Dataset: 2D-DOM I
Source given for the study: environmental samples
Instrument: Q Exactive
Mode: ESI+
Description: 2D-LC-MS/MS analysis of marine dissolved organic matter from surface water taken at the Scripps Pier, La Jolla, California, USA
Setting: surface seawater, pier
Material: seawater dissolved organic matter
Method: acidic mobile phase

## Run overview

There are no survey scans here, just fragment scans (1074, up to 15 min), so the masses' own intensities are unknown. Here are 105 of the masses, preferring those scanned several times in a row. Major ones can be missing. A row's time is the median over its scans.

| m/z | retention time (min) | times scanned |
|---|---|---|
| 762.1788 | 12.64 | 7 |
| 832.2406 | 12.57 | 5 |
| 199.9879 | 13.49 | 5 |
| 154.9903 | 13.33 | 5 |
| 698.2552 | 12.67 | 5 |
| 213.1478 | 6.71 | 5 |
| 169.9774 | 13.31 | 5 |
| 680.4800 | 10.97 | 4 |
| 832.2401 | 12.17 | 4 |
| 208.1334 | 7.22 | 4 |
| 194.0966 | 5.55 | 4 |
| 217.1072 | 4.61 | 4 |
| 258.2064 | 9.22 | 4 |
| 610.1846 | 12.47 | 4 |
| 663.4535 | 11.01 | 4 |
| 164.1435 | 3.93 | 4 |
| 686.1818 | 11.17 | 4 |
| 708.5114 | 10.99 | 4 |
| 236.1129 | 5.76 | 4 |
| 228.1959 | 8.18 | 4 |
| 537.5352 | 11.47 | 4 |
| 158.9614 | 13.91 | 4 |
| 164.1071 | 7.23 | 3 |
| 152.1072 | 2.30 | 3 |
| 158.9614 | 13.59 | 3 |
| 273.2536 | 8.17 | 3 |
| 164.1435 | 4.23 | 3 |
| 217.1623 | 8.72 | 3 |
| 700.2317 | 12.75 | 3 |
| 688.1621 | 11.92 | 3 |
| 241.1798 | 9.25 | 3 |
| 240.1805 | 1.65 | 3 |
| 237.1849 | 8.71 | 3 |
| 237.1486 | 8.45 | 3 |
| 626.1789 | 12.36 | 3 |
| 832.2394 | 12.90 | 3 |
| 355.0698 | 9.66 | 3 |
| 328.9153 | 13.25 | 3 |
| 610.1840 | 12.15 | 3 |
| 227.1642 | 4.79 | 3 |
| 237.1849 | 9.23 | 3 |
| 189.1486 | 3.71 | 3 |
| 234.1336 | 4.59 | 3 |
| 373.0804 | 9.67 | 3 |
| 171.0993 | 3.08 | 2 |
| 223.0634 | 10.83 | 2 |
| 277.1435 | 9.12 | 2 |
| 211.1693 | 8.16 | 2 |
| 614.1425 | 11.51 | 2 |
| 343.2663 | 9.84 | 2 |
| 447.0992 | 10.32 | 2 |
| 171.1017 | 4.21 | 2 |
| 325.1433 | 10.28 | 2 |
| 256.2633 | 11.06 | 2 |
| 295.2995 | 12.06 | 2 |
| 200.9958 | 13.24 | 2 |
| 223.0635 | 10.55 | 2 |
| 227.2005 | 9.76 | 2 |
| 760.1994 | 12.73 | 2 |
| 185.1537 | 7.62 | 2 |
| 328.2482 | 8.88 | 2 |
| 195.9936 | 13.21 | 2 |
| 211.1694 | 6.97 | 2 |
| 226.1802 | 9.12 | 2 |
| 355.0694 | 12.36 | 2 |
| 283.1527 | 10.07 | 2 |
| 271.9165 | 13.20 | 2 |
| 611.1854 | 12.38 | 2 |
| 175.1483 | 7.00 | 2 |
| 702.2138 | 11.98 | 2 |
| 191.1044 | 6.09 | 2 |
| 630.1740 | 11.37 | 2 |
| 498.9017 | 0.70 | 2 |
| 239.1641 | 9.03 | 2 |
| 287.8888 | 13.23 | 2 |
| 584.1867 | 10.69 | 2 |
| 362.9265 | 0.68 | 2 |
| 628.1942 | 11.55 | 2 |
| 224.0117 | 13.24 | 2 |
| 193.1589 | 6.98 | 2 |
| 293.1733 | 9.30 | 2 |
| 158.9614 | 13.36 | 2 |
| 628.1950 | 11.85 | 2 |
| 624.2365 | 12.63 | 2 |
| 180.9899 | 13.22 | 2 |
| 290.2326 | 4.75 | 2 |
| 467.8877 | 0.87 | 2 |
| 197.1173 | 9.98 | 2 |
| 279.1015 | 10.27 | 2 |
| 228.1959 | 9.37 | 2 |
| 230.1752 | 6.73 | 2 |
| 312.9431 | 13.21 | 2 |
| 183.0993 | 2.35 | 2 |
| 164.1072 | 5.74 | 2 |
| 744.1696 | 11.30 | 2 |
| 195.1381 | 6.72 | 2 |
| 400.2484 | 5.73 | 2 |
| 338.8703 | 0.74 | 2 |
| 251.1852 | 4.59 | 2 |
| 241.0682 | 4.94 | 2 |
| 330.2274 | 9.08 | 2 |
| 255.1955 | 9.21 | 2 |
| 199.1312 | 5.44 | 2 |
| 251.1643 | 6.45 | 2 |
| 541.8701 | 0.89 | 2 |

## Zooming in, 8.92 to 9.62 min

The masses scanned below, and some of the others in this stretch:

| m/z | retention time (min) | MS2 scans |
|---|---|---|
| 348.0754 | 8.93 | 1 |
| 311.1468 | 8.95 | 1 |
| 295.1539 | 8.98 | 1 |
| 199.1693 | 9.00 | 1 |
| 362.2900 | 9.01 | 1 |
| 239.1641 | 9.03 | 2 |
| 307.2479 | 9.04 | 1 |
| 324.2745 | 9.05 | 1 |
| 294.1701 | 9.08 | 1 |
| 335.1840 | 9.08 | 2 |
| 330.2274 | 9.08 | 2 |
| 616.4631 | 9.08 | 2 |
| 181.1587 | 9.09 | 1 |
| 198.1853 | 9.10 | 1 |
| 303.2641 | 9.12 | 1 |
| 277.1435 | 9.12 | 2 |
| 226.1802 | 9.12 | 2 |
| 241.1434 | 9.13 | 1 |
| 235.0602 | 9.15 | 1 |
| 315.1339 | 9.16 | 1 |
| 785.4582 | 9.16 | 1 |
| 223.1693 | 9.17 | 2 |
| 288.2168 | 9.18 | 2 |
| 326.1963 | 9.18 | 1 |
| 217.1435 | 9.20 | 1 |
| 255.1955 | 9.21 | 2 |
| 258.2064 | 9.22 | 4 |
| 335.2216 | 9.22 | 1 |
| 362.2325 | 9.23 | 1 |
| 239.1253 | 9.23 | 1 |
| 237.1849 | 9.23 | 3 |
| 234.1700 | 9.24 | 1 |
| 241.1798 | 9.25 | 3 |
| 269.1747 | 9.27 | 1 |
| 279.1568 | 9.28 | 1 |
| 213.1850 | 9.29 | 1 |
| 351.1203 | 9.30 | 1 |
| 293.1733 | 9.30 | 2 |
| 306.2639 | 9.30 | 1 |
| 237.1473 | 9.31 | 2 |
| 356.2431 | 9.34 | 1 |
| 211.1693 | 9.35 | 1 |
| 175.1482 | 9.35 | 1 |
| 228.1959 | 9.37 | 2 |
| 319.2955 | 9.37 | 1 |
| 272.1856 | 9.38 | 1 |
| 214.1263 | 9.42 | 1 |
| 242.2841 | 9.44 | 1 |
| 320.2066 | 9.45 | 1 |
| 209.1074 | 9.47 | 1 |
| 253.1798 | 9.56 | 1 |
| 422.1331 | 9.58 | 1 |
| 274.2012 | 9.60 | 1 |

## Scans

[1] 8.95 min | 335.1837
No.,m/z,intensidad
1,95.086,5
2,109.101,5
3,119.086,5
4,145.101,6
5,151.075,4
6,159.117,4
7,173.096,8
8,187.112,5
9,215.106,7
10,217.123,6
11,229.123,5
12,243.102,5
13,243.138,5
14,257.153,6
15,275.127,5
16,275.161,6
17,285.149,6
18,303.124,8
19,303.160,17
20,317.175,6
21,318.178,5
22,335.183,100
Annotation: Low-mass fragments fit 159.117 C12H15+, 145.101 C11H13+, 119.086 C9H11+, 109.101 C8H13+, 95.086 C7H11+. No confident formula. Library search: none.

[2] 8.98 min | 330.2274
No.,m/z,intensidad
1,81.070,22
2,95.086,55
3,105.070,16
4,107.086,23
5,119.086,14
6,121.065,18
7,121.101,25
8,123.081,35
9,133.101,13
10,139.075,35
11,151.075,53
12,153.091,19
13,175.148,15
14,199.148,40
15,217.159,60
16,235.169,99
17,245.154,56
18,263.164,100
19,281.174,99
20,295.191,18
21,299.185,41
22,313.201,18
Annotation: Composition C17H32NO5+; not identified further. (p = 1.00).
Peak formulas, by exact mass: 313.201: C17H29O5+ (NH3 lost); 299.185: C16H27O5+ (CH5N lost); 295.191: C17H27O4+ (H2O + NH3 lost); 281.174: C16H25O4+; 263.164: C16H23O3+; 245.154: C16H21O2+; 235.169: C15H23O2+; 217.159: C15H21O+; 199.148: C15H19+; 175.148: C13H19+; 153.091: C9H13O2+; 151.075: C9H11O2+; 139.075: C8H11O2+; 133.101: C10H13+; 123.081: C8H11O+; 121.101: C9H13+; 121.065: C8H9O+; 119.086: C9H11+; 107.086: C8H11+; 105.070: C8H9+; 95.086: C7H11+; 81.070: C6H9+

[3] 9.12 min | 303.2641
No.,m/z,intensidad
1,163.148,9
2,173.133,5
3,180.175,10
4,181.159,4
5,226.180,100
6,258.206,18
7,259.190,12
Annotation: Tentative composition C16H35N2O3+. (p = 0.60).
Peak formulas, by exact mass: 258.206: C14H28NO3+ (C2H7N lost); 226.180: C13H24NO2+; 163.148: C12H19+

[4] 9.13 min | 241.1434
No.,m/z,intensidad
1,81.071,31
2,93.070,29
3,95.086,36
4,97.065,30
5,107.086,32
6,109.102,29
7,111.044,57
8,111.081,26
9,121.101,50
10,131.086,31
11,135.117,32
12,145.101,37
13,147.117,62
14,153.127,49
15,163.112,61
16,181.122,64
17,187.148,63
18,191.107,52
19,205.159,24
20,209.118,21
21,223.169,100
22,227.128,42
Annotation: Composition C13H21O4+; not identified further. (p = 0.91).
Peak formulas, by exact mass: 227.128: C12H19O4+ (CH2 lost); 209.118: C12H17O3+ (CH4O lost); 191.107: C12H15O2+; 181.122: C11H17O2+ (C2H4O2 lost); 163.112: C11H15O+ (C2H6O3 lost); 153.127: C10H17O+ (C3H4O3 lost); 147.117: C11H15+ (C2H6O4 lost); 145.101: C11H13+; 135.117: C10H15+; 131.086: C10H11+; 121.101: C9H13+; 111.081: C7H11O+; 111.044: C6H7O2+; 109.102: C8H13+; 107.086: C8H11+; 97.065: C6H9O+; 95.086: C7H11+; 93.070: C7H9+; 81.071: C6H9+

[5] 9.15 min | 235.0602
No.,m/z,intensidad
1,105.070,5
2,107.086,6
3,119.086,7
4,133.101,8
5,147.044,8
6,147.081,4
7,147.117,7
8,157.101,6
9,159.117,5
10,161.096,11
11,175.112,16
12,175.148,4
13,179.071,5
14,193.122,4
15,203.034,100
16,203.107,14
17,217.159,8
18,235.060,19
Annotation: Likely formula C12H10O5 ([M+H]+, ion C12H11O5+). (p = 0.80).
Peak formulas, by exact mass: 235.060: precursor; 203.034: C11H7O4+ (CH4O lost); 179.071: C10H11O3+ (C2O2 lost); 147.081: C10H11O+ (C2O4 lost); 147.044: C9H7O2+ (C3H4O3 lost); 119.086: C9H11+; 105.070: C8H9+

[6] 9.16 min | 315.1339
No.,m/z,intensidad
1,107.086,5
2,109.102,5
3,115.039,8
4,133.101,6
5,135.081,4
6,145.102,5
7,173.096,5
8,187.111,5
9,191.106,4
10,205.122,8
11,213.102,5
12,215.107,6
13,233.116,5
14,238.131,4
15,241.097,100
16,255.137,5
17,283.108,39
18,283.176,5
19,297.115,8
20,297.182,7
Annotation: Likely formula C17H18N2O4 ([M+H]+, ion C17H19N2O4+). (p = 0.89).
Peak formulas, by exact mass: 283.108: C16H15N2O3+ (CH4O lost); 241.097: C14H13N2O2+ (C3H6O2 lost); 215.107: C14H15O2+; 213.102: C13H13N2O+; 205.122: C13H17O2+; 191.106: C12H15O2+; 187.111: C13H15O+; 173.096: C12H13O+; 145.102: C11H13+; 135.081: C9H11O+; 133.101: C10H13+; 115.039: C5H7O3+; 109.102: C8H13+; 107.086: C8H11+

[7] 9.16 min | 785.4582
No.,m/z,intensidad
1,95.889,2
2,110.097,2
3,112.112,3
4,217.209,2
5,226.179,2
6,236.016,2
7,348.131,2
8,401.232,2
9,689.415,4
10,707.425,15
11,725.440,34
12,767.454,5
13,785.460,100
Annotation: Neutral losses: C2H4O2 to 725.440. Low-mass fragments fit 112.112 C7H14N+. No confident formula. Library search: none.

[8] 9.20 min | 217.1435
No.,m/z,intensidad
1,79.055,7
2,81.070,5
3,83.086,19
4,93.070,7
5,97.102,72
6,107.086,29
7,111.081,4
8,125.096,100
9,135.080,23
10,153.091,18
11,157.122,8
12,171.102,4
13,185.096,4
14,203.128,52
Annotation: [M+H]+ of C11H20O4, probably Dimethyl azelate, COC(=O)CCCCCCCC(=O)OC. (p = 0.71). Class: Fatty Acyls.
Peak formulas, by exact mass: 203.128: C10H19O4+ (CH2 lost); 171.102: C9H15O3+ (C2H6O lost); 157.122: C9H17O2+ (*CCCCCCCC(=O)OC); 153.091: C9H13O2+; 135.080: C9H11O+; 125.096: C8H13O+ (C3H8O3 lost); 111.081: C7H11O+; 107.086: C8H11+; 97.102: C7H13+; 93.070: C7H9+; 83.086: C6H11+; 81.070: C6H9+; 79.055: C6H7+
Structure candidates for C11H20O4 [M+H]+, most likely first: Dimethyl azelate, COC(=O)CCCCCCCC(=O)OC (0.71); 10-Methoxy-10-oxodecanoic acid, COC(=O)CCCCCCCCC(=O)O (0.04); none of these (0.25)

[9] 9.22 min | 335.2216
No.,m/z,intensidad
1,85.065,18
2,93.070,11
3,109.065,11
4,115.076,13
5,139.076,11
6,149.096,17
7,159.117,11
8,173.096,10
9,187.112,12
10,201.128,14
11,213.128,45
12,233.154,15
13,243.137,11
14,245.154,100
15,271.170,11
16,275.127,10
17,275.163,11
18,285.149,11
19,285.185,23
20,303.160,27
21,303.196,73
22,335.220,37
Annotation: Likely formula C20H30O4 ([M+H]+, ion C20H31O4+). (p = 0.84).
Peak formulas, by exact mass: 335.220: precursor; 303.196: C19H27O3+ (CH4O lost); 285.185: C19H25O2+; 271.170: C18H23O2+; 245.154: C16H21O2+ (C4H10O2 lost); 233.154: C15H21O2+; 201.128: C14H17O+; 187.112: C13H15O+; 173.096: C12H13O+; 159.117: C12H15+; 149.096: C10H13O+; 139.076: C8H11O2+; 115.076: C6H11O2+; 109.065: C7H9O+; 93.070: C7H9+; 85.065: C5H9O+

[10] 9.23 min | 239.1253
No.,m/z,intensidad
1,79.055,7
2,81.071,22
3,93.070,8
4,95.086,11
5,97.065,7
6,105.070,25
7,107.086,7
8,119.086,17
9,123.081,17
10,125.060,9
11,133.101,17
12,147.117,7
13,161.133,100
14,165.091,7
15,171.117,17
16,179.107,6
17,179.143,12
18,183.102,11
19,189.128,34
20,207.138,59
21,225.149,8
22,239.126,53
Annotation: Appears at about the same time as scan 8, and the two masses fit one molecule, C11H20O4, as [M+H]+ there and [M+Na]+ here. The ion is then C11H20NaO4+.

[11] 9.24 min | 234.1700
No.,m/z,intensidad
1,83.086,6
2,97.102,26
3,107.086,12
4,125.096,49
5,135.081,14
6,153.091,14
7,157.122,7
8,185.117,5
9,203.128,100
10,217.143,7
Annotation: Comes out with scan 8, and together they fit one molecule, C11H20O4, as [M+H]+ there and [M+NH4]+ here. [M+NH4]+ of C11H20O4; best candidate, uncertain: Dimethyl azelate, COC(=O)CCCCCCCC(=O)OC. (p = 0.52). Class: Fatty Acyls.
Peak formulas, by exact mass: 217.143: C11H21O4+ (NH3 lost); 203.128: C10H19O4+ (CH5N lost); 185.117: C10H17O3+; 157.122: C9H17O2+ (C2H7NO2 lost); 153.091: C9H13O2+; 135.081: C9H11O+; 125.096: C8H13O+; 107.086: C8H11+; 97.102: C7H13+; 83.086: C6H11+
Structure candidates for C11H20O4 [M+NH4]+, most likely first: Dimethyl azelate, COC(=O)CCCCCCCC(=O)OC (0.52); 10-Methoxy-10-oxodecanoic acid, COC(=O)CCCCCCCCC(=O)O (0.06); none of these (0.42)

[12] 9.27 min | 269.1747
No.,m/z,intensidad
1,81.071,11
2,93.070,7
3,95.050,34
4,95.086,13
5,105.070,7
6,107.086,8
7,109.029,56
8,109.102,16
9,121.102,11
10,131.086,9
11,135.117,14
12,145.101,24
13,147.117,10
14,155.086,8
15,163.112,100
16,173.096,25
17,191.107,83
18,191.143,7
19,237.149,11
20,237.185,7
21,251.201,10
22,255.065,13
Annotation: Likely formula C15H24O4 ([M+H]+, ion C15H25O4+). (p = 0.86).
Peak formulas, by exact mass: 237.149: C14H21O3+ (CH4O lost); 191.143: C13H19O+ (C2H6O3 lost); 191.107: C12H15O2+; 173.096: C12H13O+; 163.112: C11H15O+; 155.086: C12H11+; 147.117: C11H15+; 145.101: C11H13+; 135.117: C10H15+; 131.086: C10H11+; 121.102: C9H13+; 109.102: C8H13+; 109.029: C6H5O2+; 107.086: C8H11+; 105.070: C8H9+; 95.086: C7H11+; 95.050: C6H7O+; 93.070: C7H9+; 81.071: C6H9+

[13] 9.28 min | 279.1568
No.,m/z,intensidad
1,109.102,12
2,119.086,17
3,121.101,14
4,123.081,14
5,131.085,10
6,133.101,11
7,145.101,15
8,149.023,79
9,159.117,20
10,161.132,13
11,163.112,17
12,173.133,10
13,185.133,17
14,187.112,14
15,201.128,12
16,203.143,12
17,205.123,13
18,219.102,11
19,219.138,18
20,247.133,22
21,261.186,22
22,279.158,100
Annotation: Composition C14H24NaO4+; not identified further. Another ion of the same compound would help confirm this. (p = 0.94).
Peak formulas, by exact mass: 279.158: precursor; 219.138: C14H19O2+; 205.123: C13H17O2+; 203.143: C14H19O+; 201.128: C14H17O+; 187.112: C13H15O+; 185.133: C14H17+; 173.133: C13H17+; 163.112: C11H15O+; 161.132: C12H17+; 159.117: C12H15+; 145.101: C11H13+; 133.101: C10H13+; 131.085: C10H11+; 123.081: C8H11O+; 121.101: C9H13+; 119.086: C9H11+; 109.102: C8H13+

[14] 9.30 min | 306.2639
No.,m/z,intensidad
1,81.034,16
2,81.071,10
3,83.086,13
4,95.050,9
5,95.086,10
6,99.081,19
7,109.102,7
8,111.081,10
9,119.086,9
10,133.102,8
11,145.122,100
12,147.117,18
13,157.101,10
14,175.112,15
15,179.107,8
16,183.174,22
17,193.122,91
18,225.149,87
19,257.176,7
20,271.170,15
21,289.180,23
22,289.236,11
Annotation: Tentative composition C16H36NO4+. Much of the strong signal is not assigned to this ion.

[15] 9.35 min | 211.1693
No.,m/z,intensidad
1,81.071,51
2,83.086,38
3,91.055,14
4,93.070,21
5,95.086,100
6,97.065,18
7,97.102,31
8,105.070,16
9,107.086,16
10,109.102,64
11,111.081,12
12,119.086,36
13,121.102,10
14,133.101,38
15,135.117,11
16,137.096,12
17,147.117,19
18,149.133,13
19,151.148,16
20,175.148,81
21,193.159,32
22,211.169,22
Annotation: Likely the lipid FA 13:1;O (C13H24O3, [M+H-H2O]+). (p = 0.72).
Peak formulas, by exact mass: 211.169: precursor; 193.159: C13H21O+ (H2O lost); 175.148: C13H19+ (2 H2O lost); 151.148: C11H19+ (C2H4O2 lost); 149.133: C11H17+ (C2H6O2 lost); 147.117: C11H15+; 137.096: C9H13O+ (C4H10O lost); 135.117: C10H15+ (C3H8O2 lost); 133.101: C10H13+; 121.102: C9H13+ (C4H10O2 lost); 111.081: C7H11O+; 109.102: C8H13+; 107.086: C8H11+; 105.070: C8H9+; 97.102: C7H13+; 97.065: C6H9O+; 95.086: C7H11+; 93.070: C7H9+; 91.055: C7H7+; 83.086: C6H11+; 81.071: C6H9+

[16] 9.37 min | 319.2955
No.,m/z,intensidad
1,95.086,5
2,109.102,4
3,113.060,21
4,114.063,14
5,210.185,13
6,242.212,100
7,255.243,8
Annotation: Low-mass fragments fit 113.060 C6H9O2+, 95.086 C7H11+. Formula candidates: C17H39N2O3+ 0.12. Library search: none.

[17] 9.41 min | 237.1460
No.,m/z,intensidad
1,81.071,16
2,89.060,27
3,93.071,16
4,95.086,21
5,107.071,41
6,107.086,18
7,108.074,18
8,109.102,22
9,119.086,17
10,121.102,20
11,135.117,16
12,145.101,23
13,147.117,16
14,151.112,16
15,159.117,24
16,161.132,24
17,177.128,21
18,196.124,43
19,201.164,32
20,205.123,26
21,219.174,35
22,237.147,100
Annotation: Likely formula C12H22O3 ([M+Na]+, ion C12H22NaO3+). Another ion of the same compound would help confirm this. (p = 0.93).
Peak formulas, by exact mass: 237.147: precursor; 177.128: C12H17O+; 161.132: C12H17+; 159.117: C12H15+; 151.112: C10H15O+; 147.117: C11H15+; 145.101: C11H13+; 135.117: C10H15+; 121.102: C9H13+; 119.086: C9H11+; 109.102: C8H13+; 107.086: C8H11+; 107.071: C4H11O3+; 95.086: C7H11+; 93.071: C7H9+; 81.071: C6H9+

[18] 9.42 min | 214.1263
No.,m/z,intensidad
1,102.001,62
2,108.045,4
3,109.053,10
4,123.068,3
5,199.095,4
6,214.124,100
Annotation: Formula candidates: C11H20NOS+ 0.80. Assuming C11H20NOS+: peaks explained: 108.045 C6H6NO+, 102.001 C3H4NOS+. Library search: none.

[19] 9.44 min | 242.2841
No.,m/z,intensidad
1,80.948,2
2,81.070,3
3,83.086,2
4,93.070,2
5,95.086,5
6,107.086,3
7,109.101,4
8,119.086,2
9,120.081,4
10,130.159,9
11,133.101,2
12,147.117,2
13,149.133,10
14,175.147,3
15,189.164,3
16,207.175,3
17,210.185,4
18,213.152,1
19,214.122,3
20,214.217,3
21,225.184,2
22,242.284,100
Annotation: Tentative composition C16H36N+.

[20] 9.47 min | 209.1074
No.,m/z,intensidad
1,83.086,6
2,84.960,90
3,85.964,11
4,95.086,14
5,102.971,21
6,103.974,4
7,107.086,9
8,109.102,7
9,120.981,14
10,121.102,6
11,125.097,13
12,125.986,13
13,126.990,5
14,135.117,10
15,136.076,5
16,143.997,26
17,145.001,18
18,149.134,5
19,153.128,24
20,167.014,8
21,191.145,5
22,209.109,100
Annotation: Low-mass fragments fit 135.117 C10H15+, 107.086 C8H11+. No confident formula. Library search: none.

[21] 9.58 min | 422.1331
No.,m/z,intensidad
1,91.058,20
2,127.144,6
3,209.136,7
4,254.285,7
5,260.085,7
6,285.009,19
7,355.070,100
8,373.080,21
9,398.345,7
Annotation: Reads as siloxane background ion. (p = 0.95)

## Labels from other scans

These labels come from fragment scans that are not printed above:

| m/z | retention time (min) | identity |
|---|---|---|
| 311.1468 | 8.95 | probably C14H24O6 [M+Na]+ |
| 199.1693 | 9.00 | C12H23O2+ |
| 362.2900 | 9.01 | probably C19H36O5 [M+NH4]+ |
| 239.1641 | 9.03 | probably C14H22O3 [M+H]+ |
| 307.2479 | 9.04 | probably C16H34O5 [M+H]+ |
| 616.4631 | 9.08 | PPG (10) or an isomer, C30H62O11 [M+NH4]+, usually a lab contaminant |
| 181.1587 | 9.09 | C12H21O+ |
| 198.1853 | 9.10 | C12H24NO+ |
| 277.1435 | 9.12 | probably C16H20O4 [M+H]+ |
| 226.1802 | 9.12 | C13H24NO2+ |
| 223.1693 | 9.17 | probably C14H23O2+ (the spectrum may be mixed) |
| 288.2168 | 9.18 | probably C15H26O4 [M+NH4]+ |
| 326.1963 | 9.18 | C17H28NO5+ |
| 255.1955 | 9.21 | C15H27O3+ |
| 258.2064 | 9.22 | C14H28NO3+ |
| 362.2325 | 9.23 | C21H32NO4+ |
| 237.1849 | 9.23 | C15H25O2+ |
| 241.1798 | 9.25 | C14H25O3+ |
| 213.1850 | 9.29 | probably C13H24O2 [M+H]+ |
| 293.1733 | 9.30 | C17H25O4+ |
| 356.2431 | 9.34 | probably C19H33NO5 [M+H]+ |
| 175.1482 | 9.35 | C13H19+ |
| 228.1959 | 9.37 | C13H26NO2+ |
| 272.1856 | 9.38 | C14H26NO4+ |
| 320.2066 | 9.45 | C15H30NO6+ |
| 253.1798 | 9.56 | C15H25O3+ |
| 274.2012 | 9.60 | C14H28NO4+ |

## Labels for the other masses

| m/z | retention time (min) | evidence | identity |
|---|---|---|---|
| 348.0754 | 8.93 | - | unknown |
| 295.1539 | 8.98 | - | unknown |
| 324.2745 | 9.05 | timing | probably [M+NH4]+ of the molecule that gives 307.2479 (C16H34O5) |
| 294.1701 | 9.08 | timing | probably [M+NH4]+ of the molecule that gives 277.1435 (C16H20O4) |
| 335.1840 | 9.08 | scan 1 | unknown |
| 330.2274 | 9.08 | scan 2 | C17H32NO5+ |
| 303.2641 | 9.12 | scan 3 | tentatively C16H35N2O3+ |
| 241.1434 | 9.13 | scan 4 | C13H21O4+ |
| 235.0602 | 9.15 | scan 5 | probably C12H10O5 [M+H]+ |
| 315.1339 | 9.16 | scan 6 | probably C17H18N2O4 [M+H]+ |
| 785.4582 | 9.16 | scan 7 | unknown |
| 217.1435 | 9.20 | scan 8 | likely Dimethyl azelate, C11H20O4 [M+H]+ |
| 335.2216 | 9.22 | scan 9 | probably C20H30O4 [M+H]+ |
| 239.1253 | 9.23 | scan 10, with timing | probably [M+Na]+ of the molecule that gives 217.1435 (likely Dimethyl azelate) |
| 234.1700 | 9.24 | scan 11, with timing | probably [M+NH4]+ of the molecule that gives 217.1435 (likely Dimethyl azelate) |
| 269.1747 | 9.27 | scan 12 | probably C15H24O4 [M+H]+ |
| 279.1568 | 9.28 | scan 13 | probably C14H24NaO4+ |
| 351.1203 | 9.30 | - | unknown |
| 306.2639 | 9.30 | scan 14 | tentatively C16H36NO4+ (the spectrum may be mixed) |
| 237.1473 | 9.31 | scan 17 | probably C12H22O3 [M+Na]+ |
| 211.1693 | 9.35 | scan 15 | likely FA 13:1;O, C13H24O3 [M+H-H2O]+ |
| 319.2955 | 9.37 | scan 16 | unknown |
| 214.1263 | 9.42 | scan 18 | unknown |
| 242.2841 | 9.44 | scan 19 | tentatively C16H36N+ |
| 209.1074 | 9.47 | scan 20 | unknown |
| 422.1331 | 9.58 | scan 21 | probably a siloxane background ion |

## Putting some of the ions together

- At 9.04 min, 2 masses probably come from one molecule, C16H34O5: 307.2479 [M+H]+ and 324.2745 [M+NH4]+.
- At 9.12 min, 2 masses probably come from one molecule, C16H20O4: 277.1435 [M+H]+ and 294.1701 [M+NH4]+.
- At 9.20 min, 3 masses probably come from one molecule, likely Dimethyl azelate (C11H20O4): 217.1435 [M+H]+, 239.1253 [M+Na]+ and 234.1700 [M+NH4]+.